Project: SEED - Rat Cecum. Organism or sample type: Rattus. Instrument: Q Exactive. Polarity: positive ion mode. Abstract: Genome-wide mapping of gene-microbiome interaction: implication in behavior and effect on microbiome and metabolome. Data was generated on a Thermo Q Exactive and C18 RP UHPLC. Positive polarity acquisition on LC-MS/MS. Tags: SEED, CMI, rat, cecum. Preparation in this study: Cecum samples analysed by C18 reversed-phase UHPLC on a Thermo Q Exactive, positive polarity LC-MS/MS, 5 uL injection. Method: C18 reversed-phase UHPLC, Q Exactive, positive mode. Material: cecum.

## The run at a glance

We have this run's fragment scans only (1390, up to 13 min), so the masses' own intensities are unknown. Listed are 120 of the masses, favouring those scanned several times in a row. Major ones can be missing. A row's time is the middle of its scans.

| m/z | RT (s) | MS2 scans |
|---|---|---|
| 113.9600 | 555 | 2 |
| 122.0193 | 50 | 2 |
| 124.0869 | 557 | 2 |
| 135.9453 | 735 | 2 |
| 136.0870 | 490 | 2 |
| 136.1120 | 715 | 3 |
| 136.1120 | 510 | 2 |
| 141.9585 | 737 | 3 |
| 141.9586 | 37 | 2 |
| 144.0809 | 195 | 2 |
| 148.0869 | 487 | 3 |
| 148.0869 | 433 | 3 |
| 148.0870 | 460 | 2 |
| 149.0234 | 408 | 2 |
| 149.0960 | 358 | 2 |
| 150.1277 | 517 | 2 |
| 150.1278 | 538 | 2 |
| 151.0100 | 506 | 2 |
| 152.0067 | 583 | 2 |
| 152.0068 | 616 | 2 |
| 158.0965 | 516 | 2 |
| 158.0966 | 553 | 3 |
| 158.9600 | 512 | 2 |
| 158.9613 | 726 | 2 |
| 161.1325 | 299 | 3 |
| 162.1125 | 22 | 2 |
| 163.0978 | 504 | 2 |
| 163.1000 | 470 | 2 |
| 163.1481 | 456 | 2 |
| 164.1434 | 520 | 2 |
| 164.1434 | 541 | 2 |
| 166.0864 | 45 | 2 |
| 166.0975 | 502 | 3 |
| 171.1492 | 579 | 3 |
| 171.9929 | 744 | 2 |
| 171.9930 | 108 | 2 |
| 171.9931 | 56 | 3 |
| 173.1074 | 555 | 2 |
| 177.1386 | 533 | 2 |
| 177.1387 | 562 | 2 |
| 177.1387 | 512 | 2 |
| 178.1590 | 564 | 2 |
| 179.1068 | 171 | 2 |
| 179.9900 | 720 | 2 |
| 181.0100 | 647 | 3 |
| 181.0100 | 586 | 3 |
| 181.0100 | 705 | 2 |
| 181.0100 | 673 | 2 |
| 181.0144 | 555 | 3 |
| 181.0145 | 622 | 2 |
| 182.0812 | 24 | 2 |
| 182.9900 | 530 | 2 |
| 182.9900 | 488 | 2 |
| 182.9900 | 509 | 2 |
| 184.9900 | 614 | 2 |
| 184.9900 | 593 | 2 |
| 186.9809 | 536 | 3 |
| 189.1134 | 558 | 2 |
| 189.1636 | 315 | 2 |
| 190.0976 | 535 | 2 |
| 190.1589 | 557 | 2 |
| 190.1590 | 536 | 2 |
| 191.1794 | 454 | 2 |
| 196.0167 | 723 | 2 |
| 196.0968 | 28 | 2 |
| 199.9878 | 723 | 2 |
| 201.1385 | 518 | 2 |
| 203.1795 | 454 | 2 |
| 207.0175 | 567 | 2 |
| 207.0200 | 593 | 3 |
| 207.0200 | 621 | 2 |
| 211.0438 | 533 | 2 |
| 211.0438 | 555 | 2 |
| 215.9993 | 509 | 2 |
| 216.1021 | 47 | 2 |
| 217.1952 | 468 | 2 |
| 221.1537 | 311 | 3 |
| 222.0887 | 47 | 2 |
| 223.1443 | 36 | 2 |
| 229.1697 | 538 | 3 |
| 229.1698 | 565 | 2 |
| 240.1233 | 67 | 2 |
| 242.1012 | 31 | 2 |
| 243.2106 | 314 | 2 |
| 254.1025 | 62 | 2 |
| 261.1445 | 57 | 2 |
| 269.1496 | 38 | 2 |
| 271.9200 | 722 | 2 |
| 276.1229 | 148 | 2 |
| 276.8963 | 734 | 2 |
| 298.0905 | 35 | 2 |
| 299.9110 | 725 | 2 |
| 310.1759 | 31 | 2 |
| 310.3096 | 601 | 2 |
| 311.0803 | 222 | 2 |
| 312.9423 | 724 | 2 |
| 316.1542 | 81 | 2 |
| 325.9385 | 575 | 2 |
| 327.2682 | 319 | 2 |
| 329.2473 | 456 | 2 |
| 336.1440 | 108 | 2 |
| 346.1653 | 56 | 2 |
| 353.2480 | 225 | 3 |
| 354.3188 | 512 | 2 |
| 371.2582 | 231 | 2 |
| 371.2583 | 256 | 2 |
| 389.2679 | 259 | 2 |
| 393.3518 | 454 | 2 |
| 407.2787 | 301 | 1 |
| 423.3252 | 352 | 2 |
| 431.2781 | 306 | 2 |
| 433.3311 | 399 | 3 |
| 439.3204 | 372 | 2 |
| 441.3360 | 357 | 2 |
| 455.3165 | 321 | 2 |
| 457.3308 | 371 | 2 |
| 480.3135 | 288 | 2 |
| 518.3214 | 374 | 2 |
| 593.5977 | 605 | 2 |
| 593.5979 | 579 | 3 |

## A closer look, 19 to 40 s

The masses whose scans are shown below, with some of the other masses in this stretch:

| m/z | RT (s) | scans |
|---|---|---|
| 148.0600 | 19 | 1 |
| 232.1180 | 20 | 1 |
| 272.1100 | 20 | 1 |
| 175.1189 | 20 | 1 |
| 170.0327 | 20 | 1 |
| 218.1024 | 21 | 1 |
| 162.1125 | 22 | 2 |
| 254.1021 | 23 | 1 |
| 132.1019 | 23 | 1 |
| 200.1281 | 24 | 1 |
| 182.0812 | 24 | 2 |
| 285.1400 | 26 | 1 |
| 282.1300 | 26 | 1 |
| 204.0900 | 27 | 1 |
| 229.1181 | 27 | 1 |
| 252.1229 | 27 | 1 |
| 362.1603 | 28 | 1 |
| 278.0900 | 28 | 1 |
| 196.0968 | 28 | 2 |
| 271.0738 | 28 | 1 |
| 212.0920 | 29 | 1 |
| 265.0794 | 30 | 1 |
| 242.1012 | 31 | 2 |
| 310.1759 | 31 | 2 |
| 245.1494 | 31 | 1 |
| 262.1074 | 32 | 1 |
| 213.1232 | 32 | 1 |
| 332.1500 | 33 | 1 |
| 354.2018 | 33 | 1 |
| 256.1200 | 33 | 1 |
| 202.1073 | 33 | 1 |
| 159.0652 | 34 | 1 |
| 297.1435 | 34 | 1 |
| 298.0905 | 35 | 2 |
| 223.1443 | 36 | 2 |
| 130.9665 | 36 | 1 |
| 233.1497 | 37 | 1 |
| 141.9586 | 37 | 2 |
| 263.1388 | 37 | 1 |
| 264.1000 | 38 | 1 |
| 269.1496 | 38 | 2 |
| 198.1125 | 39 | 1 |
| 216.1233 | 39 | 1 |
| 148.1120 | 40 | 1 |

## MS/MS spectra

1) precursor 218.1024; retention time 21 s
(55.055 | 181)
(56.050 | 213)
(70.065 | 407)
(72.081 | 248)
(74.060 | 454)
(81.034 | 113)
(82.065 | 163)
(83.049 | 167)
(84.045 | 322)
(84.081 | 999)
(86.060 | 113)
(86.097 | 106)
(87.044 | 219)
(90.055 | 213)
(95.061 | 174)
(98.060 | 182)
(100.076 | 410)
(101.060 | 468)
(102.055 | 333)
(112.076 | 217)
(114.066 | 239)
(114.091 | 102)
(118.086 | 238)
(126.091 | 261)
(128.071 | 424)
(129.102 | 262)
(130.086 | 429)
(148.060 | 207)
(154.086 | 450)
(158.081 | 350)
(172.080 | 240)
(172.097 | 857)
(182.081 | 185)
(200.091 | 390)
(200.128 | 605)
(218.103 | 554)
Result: C9H16NO5+; most likely C9H15NO5 as [M+H]+. No structure assigned.
Annotated peaks:
  m/z 55.055 C4H7+
  m/z 56.050 C3H6N+
  m/z 70.065 C4H8N+
  m/z 72.081 C4H10N+
  m/z 74.060 C3H8NO+
  m/z 81.034 C5H5O+
  m/z 82.065 C5H8N+
  m/z 83.049 C5H7O+
  m/z 84.045 C4H6NO+
  m/z 84.081 C5H10N+
  m/z 86.060 C4H8NO+
  m/z 86.097 C5H12N+
  m/z 87.044 C4H7O2+
  m/z 90.055 C3H8NO2+
  m/z 98.060 C5H8NO+
  m/z 100.076 C5H10NO+
  m/z 101.060 C5H9O2+
  m/z 102.055 C4H8NO2+
  m/z 112.076 C6H10NO+
  m/z 114.091 C6H12NO+
  m/z 118.086 C5H12NO2+
  m/z 126.091 C7H12NO+ (loss of C2H4O4)
  m/z 128.071 C6H10NO2+ (loss of C3H6O3)
  m/z 130.086 C6H12NO2+ (loss of C3H4O3)
  m/z 148.060 C5H10NO4+ (loss of C4H6O)
  m/z 154.086 C8H12NO2+ (loss of CH2O2 + H2O)
  m/z 158.081 C7H12NO3+ (loss of C2H4O2)
  m/z 172.097 C8H14NO3+ (loss of CH2O2)
  m/z 182.081 C9H12NO3+ (loss of 2 H2O)
  m/z 218.103 C9H16NO5+ (precursor)

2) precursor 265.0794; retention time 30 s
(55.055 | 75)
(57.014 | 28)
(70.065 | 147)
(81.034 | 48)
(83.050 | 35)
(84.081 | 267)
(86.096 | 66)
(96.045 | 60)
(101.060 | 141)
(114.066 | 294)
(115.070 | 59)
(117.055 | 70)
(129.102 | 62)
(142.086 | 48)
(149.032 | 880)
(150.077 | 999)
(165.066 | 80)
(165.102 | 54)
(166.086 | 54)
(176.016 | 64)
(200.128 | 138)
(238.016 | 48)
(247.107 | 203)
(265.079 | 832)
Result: Ion formula C10H14N2NaO5+; adduct and structure open.

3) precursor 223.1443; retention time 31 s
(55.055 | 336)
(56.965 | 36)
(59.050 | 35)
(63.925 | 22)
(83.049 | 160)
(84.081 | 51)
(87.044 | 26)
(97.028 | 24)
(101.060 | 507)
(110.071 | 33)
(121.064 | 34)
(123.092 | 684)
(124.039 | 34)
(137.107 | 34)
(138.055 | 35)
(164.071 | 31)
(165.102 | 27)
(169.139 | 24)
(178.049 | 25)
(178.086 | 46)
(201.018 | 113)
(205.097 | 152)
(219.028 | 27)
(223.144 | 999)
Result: Ion formula probably C12H19N2O2+.
Annotated peaks:
  m/z 55.055 C4H7+
  m/z 59.050 C3H7O+
  m/z 83.049 C5H7O+
  m/z 84.081 C5H10N+
  m/z 101.060 C5H9O2+
  m/z 121.064 C8H9O+
  m/z 123.092 C7H11N2+
  m/z 124.039 C6H6NO2+ (loss of C6H13N)
  m/z 137.107 C8H13N2+ (loss of C4H6O2)
  m/z 138.055 C7H8NO2+ (loss of C5H11N)
  m/z 164.071 C9H10NO2+ (loss of C3H9N)
  m/z 178.086 C10H12NO2+ (loss of C2H7N)
  m/z 223.144 C12H19N2O2+ (precursor)

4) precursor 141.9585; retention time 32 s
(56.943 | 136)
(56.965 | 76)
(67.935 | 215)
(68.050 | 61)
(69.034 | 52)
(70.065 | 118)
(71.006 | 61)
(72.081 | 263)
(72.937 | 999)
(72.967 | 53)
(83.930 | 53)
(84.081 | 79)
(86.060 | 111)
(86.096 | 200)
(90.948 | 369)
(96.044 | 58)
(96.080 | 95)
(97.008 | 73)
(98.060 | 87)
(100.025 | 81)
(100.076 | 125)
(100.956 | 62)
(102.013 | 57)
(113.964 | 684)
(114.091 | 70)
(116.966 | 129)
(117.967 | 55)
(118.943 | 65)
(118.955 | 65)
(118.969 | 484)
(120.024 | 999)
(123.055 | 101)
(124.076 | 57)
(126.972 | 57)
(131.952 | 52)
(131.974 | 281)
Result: Reads as inorganic or metal-containing ion.

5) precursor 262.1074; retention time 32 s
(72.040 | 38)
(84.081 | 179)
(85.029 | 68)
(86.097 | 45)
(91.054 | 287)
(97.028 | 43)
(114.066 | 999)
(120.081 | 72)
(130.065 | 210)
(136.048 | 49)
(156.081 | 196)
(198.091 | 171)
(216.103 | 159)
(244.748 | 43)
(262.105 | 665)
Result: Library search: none. Formula: undetermined. Losses from the precursor: CH2O2 to 216.103, CH2O2 + H2O to 198.091, C5H8O4 to 130.065. Small ions: 156.081 C11H10N+, 130.065 C9H8N+, 120.081 C8H10N+, 114.066 C4H8N3O+, 91.054 C7H7+, 85.029 C4H5O2+, 84.081 C5H10N+.

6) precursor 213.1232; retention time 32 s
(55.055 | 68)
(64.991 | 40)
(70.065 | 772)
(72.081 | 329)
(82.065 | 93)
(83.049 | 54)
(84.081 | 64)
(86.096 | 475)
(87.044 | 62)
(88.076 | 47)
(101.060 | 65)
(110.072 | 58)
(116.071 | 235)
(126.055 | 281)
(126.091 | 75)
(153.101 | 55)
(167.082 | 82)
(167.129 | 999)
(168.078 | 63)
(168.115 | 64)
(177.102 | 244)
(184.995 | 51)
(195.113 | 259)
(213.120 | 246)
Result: C10H17N2O3+; most likely C10H16N2O3 as [M+H]+. No structure assigned.
Annotated peaks:
  m/z 55.055 C4H7+
  m/z 70.065 C4H8N+
  m/z 72.081 C4H10N+
  m/z 82.065 C5H8N+
  m/z 83.049 C5H7O+
  m/z 84.081 C5H10N+
  m/z 86.096 C5H12N+
  m/z 87.044 C4H7O2+
  m/z 88.076 C4H10NO+
  m/z 101.060 C5H9O2+
  m/z 116.071 C5H10NO2+ (loss of C5H7NO)
  m/z 126.055 C6H8NO2+ (loss of C4H9NO)
  m/z 126.091 C7H12NO+ (loss of C3H5NO2)
  m/z 167.082 C8H11N2O2+ (loss of C2H6O)
  m/z 177.102 C10H13N2O+ (loss of 2 H2O)
  m/z 195.113 C10H15N2O2+ (loss of H2O)

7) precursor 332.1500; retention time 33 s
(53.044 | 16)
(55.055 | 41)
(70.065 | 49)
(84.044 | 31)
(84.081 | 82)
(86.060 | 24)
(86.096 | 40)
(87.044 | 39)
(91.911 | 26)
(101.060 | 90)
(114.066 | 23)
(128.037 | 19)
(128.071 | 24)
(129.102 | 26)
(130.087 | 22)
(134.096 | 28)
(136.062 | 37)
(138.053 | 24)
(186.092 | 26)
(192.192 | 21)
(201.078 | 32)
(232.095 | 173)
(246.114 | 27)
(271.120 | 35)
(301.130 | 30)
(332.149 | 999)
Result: Ion formula probably C18H22NO5+. A better scan would help confirm this.
Annotated peaks:
  m/z 55.055 C4H7+
  m/z 70.065 C4H8N+
  m/z 84.044 C4H6NO+
  m/z 84.081 C5H10N+
  m/z 86.060 C4H8NO+
  m/z 86.096 C5H12N+
  m/z 87.044 C4H7O2+
  m/z 101.060 C5H9O2+
  m/z 128.071 C6H10NO2+
  m/z 130.087 C6H12NO2+
  m/z 134.096 C9H12N+
  m/z 186.092 C12H12NO+
  m/z 201.078 C12H11NO2+•
  m/z 271.120 C16H17NO3+•
  m/z 301.130 C17H19NO4+•
  m/z 332.149 C18H22NO5+ (precursor)
Structure candidates for C18H21NO5 [M+H]+, most likely first:
  Undulatine, COc1c2c(cc3c1OCO3)C13CCN(C2)C1CC(OC)C1OC13: 0.24
  not listed: 0.76

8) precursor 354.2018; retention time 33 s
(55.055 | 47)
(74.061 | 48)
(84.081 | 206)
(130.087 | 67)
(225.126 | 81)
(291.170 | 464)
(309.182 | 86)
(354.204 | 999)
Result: Ion formula probably C17H28N3O5+.
Annotated peaks:
  m/z 55.055 C4H7+
  m/z 74.061 C3H8NO+
  m/z 84.081 C5H10N+
  m/z 130.087 C6H12NO2+
  m/z 225.126 C14H15N3+•
  m/z 291.170 C16H23N2O3+ (loss of CH5NO2)
  m/z 309.182 C16H25N2O4+ (loss of CH3NO)
  m/z 354.204 C17H28N3O5+ (precursor)

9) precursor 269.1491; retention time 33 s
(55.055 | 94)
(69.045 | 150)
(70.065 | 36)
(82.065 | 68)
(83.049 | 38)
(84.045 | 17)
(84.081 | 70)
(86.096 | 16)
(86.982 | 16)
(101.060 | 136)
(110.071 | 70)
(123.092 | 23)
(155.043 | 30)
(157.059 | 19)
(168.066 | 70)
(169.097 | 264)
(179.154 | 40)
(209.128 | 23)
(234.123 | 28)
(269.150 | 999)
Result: Ion formula probably C13H21N2O4+. This ion alone may not settle the call.
Annotated peaks:
  m/z 55.055 C4H7+
  m/z 69.045 C3H5N2+
  m/z 70.065 C4H8N+
  m/z 82.065 C5H8N+
  m/z 83.049 C5H7O+
  m/z 84.045 C4H6NO+
  m/z 84.081 C5H10N+
  m/z 86.096 C5H12N+
  m/z 101.060 C5H9O2+
  m/z 123.092 C7H11N2+
  m/z 168.066 C8H10NO3+
  m/z 169.097 C8H13N2O2+
  m/z 179.154 C11H19N2+ (loss of C2H2O4)
  m/z 209.128 C11H17N2O2+ (loss of C2H4O2)
  m/z 269.150 C13H21N2O4+ (precursor)

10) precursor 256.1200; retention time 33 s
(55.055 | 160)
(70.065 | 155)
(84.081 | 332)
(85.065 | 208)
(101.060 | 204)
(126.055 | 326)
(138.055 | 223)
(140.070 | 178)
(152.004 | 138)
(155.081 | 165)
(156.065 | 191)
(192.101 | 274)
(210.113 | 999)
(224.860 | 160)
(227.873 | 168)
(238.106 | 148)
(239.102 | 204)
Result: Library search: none. Formula: undetermined. Small ions: 126.055 C6H8NO2+, 101.060 C5H9O2+, 85.065 C5H9O+, 84.081 C5H10N+, 70.065 C4H8N+, 55.055 C4H7+.

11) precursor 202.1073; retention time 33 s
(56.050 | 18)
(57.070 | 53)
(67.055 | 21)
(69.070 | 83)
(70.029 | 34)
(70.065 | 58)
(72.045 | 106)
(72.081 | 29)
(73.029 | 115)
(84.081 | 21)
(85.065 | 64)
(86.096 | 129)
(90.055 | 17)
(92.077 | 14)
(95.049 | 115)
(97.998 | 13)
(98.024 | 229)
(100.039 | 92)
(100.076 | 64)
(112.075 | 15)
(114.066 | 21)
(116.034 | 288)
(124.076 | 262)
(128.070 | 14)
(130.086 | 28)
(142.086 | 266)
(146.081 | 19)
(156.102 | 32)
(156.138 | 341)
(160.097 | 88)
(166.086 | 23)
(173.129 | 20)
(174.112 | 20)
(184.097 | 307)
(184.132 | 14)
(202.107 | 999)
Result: Likely pantothenic acid, CC(C)(CO)C(O)C(=O)NCCC(=O)O (C9H17NO5, [M+H-H2O]+). Likely class: Organooxygen compounds.
Annotated peaks:
  m/z 56.050 C3H6N+
  m/z 57.070 C4H9+
  m/z 67.055 C5H7+
  m/z 69.070 C5H9+
  m/z 70.029 C3H4NO+
  m/z 70.065 C4H8N+
  m/z 72.045 C3H6NO+
  m/z 72.081 C4H10N+
  m/z 73.029 C3H5O2+
  m/z 84.081 C5H10N+
  m/z 85.065 C5H9O+
  m/z 86.096 C5H12N+
  m/z 90.055 C3H8NO2+
  m/z 95.049 C6H7O+
  m/z 98.024 C4H4NO2+
  m/z 100.039 C4H6NO2+
  m/z 100.076 C5H10NO+
  m/z 112.075 C6H10NO+ (loss of C3H6O3)
  m/z 116.034 C4H6NO3+ (*C(=O)NCCC(=O)O)
  m/z 124.076 C7H10NO+ (loss of C2H6O3)
  m/z 128.070 C6H10NO2+ (loss of C3H6O2)
  m/z 130.086 C6H12NO2+ (loss of C3H4O2)
  m/z 142.086 C7H12NO2+ (loss of C2H4O2)
  m/z 146.081 C6H12NO3+ (*NC(=O)C(O)C(C)(C)CO)
  m/z 156.102 C8H14NO2+ (loss of CH2O2)
  m/z 160.097 C7H14NO3+ (loss of C2H2O)
  m/z 166.086 C9H12NO2+ (loss of 2 H2O)
  m/z 174.112 C8H16NO3+ (loss of CO)
  m/z 184.097 C9H14NO3+ (loss of H2O)
  m/z 202.107 C9H16NO4+ (precursor)
Structure candidates for C9H17NO5 [M+H-H2O]+, most likely first:
  pantothenic acid, CC(C)(CO)C(O)C(=O)NCCC(=O)O: 0.89
  not listed: 0.11

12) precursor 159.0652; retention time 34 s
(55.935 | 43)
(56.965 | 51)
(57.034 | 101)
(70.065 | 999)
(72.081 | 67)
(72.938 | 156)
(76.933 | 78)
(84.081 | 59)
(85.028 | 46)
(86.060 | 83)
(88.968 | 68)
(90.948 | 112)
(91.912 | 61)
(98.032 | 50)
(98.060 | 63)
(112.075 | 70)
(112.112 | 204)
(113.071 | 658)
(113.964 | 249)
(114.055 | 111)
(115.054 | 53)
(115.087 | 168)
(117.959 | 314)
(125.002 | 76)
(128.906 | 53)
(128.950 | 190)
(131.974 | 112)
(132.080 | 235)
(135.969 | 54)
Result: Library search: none. Formula: undetermined. Small ions: 114.055 C5H8NO2+, 113.071 C5H9N2O+, 98.060 C5H8NO+, 86.060 C4H8NO+, 57.034 C3H5O+.

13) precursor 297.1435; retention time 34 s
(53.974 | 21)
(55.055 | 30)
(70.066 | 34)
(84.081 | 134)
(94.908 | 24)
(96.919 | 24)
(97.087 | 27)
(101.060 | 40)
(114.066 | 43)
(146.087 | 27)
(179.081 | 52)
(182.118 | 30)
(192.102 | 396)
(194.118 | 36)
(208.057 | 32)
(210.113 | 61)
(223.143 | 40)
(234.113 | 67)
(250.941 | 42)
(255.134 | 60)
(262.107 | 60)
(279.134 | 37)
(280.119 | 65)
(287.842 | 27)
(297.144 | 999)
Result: C14H21N2O5+; most likely C14H20N2O5 as [M+H]+. No structure assigned. A better scan would help confirm this.
Annotated peaks:
  m/z 55.055 C4H7+
  m/z 70.066 C4H8N+
  m/z 84.081 C5H10N+
  m/z 101.060 C5H9O2+
  m/z 179.081 C9H11N2O2+
  m/z 182.118 C10H16NO2+
  m/z 192.102 C11H14NO2+
  m/z 194.118 C11H16NO2+
  m/z 210.113 C11H16NO3+ (loss of C3H5NO2)
  m/z 234.113 C13H16NO3+ (loss of CH5NO2)
  m/z 255.134 C12H19N2O4+ (loss of C2H2O)
  m/z 262.107 C14H16NO4+ (loss of H2O + NH3)
  m/z 279.134 C14H19N2O4+ (loss of H2O)
  m/z 280.119 C14H18NO5+ (loss of NH3)
  m/z 297.144 C14H21N2O5+ (precursor)
Structure candidates for C14H20N2O5 [M+H]+, most likely first:
  CC(=O)NC(CCCCn1cc(O)c(=O)cc1C)C(=O)O (in silico): 0.06
  CC(=O)NC(CCCCn1ccc(=O)c(O)c1C)C(=O)O (in silico): 0.04
  CC(=O)NC(CCCCNCC(=O)c1ccco1)C(=O)O (in silico): 0.03
  not listed: 0.87

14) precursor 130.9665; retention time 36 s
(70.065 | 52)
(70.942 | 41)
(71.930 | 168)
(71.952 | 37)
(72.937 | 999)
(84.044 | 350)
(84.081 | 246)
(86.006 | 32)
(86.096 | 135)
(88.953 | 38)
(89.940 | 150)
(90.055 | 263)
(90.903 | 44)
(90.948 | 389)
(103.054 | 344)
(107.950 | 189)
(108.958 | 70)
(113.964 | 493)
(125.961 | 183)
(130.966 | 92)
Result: Reads as iron adduct ion (FeC2H5NO2+).

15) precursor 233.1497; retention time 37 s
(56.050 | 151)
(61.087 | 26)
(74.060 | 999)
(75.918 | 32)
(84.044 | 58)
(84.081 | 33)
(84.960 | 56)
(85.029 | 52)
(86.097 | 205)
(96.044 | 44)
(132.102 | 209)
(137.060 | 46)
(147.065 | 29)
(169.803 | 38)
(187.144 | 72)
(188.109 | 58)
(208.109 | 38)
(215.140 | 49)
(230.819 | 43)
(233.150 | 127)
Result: C10H21N2O4+; most likely C10H20N2O4 as [M+H]+. No structure assigned.
Annotated peaks:
  m/z 56.050 C3H6N+
  m/z 74.060 C3H8NO+
  m/z 84.044 C4H6NO+
  m/z 85.029 C4H5O2+
  m/z 86.097 C5H12N+
  m/z 96.044 C5H6NO+
  m/z 132.102 C6H14NO2+
  m/z 137.060 C8H9O2+
  m/z 187.144 C9H19N2O2+ (loss of CH2O2)
  m/z 215.140 C10H19N2O3+ (loss of H2O)
  m/z 233.150 C10H21N2O4+ (precursor)

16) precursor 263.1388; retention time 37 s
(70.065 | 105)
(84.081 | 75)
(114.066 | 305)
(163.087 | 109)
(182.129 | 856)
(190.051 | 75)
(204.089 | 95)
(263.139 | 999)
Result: Ion formula C14H19N2O3+; adduct and structure open. A better scan would help confirm this.
Annotated peaks:
  m/z 70.065 C4H8N+
  m/z 84.081 C5H10N+
  m/z 163.087 C9H11N2O+
  m/z 204.089 C11H12N2O2+•
  m/z 263.139 C14H19N2O3+ (precursor)

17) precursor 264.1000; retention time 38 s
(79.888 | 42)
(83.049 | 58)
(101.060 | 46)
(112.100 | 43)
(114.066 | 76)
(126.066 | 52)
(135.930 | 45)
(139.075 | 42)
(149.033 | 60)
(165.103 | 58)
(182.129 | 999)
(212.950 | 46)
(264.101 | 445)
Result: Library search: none. Formula: undetermined. Small ions: 165.103 C9H13N2O+, 126.066 C5H8N3O+, 114.066 C4H8N3O+, 83.049 C5H7O+.

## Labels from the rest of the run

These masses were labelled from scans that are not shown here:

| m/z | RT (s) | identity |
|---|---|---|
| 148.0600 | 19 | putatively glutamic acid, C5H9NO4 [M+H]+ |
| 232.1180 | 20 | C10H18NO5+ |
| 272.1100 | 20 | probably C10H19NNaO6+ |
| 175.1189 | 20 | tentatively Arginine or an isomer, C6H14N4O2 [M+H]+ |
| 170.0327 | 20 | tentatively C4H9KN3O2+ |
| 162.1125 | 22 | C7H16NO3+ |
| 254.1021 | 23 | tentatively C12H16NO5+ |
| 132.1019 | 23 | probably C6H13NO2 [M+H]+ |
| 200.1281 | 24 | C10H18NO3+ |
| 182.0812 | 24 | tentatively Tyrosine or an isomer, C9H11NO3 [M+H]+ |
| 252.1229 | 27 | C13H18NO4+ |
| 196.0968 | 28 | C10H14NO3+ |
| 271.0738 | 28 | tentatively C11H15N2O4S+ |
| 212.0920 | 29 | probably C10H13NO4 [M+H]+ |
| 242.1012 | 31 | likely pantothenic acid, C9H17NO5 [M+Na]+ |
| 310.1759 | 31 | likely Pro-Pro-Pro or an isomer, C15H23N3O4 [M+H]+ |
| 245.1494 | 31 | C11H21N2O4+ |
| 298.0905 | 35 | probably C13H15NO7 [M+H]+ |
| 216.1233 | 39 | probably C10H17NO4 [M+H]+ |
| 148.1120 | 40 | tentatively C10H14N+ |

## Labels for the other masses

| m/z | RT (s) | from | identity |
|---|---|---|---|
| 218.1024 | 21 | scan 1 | probably C9H15NO5 [M+H]+ |
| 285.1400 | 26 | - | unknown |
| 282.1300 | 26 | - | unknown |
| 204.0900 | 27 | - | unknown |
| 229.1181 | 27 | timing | probably [M+NH4]+ of the molecule that gives 212.0920 (C10H13NO4) |
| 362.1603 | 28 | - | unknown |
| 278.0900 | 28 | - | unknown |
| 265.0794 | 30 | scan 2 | probably C10H14N2NaO5+ |
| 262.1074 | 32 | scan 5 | unknown |
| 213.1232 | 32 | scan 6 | probably C10H16N2O3 [M+H]+ |
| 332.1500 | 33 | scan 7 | tentatively C18H22NO5+ |
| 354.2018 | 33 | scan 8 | tentatively C17H28N3O5+ |
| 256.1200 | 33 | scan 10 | unknown |
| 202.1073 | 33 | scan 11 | likely pantothenic acid, C9H17NO5 [M+H-H2O]+ |
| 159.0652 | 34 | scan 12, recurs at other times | unknown (perhaps background, or a peak's tail) |
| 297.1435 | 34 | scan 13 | probably C14H20N2O5 [M+H]+ |
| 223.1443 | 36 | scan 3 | tentatively C12H19N2O2+ |
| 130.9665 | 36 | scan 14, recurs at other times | probably an iron adduct ion (perhaps background, or a peak's tail) |
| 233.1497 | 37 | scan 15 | probably C10H20N2O4 [M+H]+ |
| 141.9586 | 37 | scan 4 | probably an inorganic or metal-containing ion |
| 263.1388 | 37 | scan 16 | probably C14H19N2O3+ |
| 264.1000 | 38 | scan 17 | unknown |
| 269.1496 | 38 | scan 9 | tentatively C13H21N2O4+ |
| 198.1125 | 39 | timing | probably [M+H-H2O]+ of the molecule that gives 216.1233 (C10H17NO4) |

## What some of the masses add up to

- At 29 s, 2 masses probably come from one molecule, C10H13NO4: 212.0920 [M+H]+ and 229.1181 [M+NH4]+.
- At 39 s, 2 masses probably come from one molecule, C10H17NO4: 216.1233 [M+H]+ and 198.1125 [M+H-H2O]+.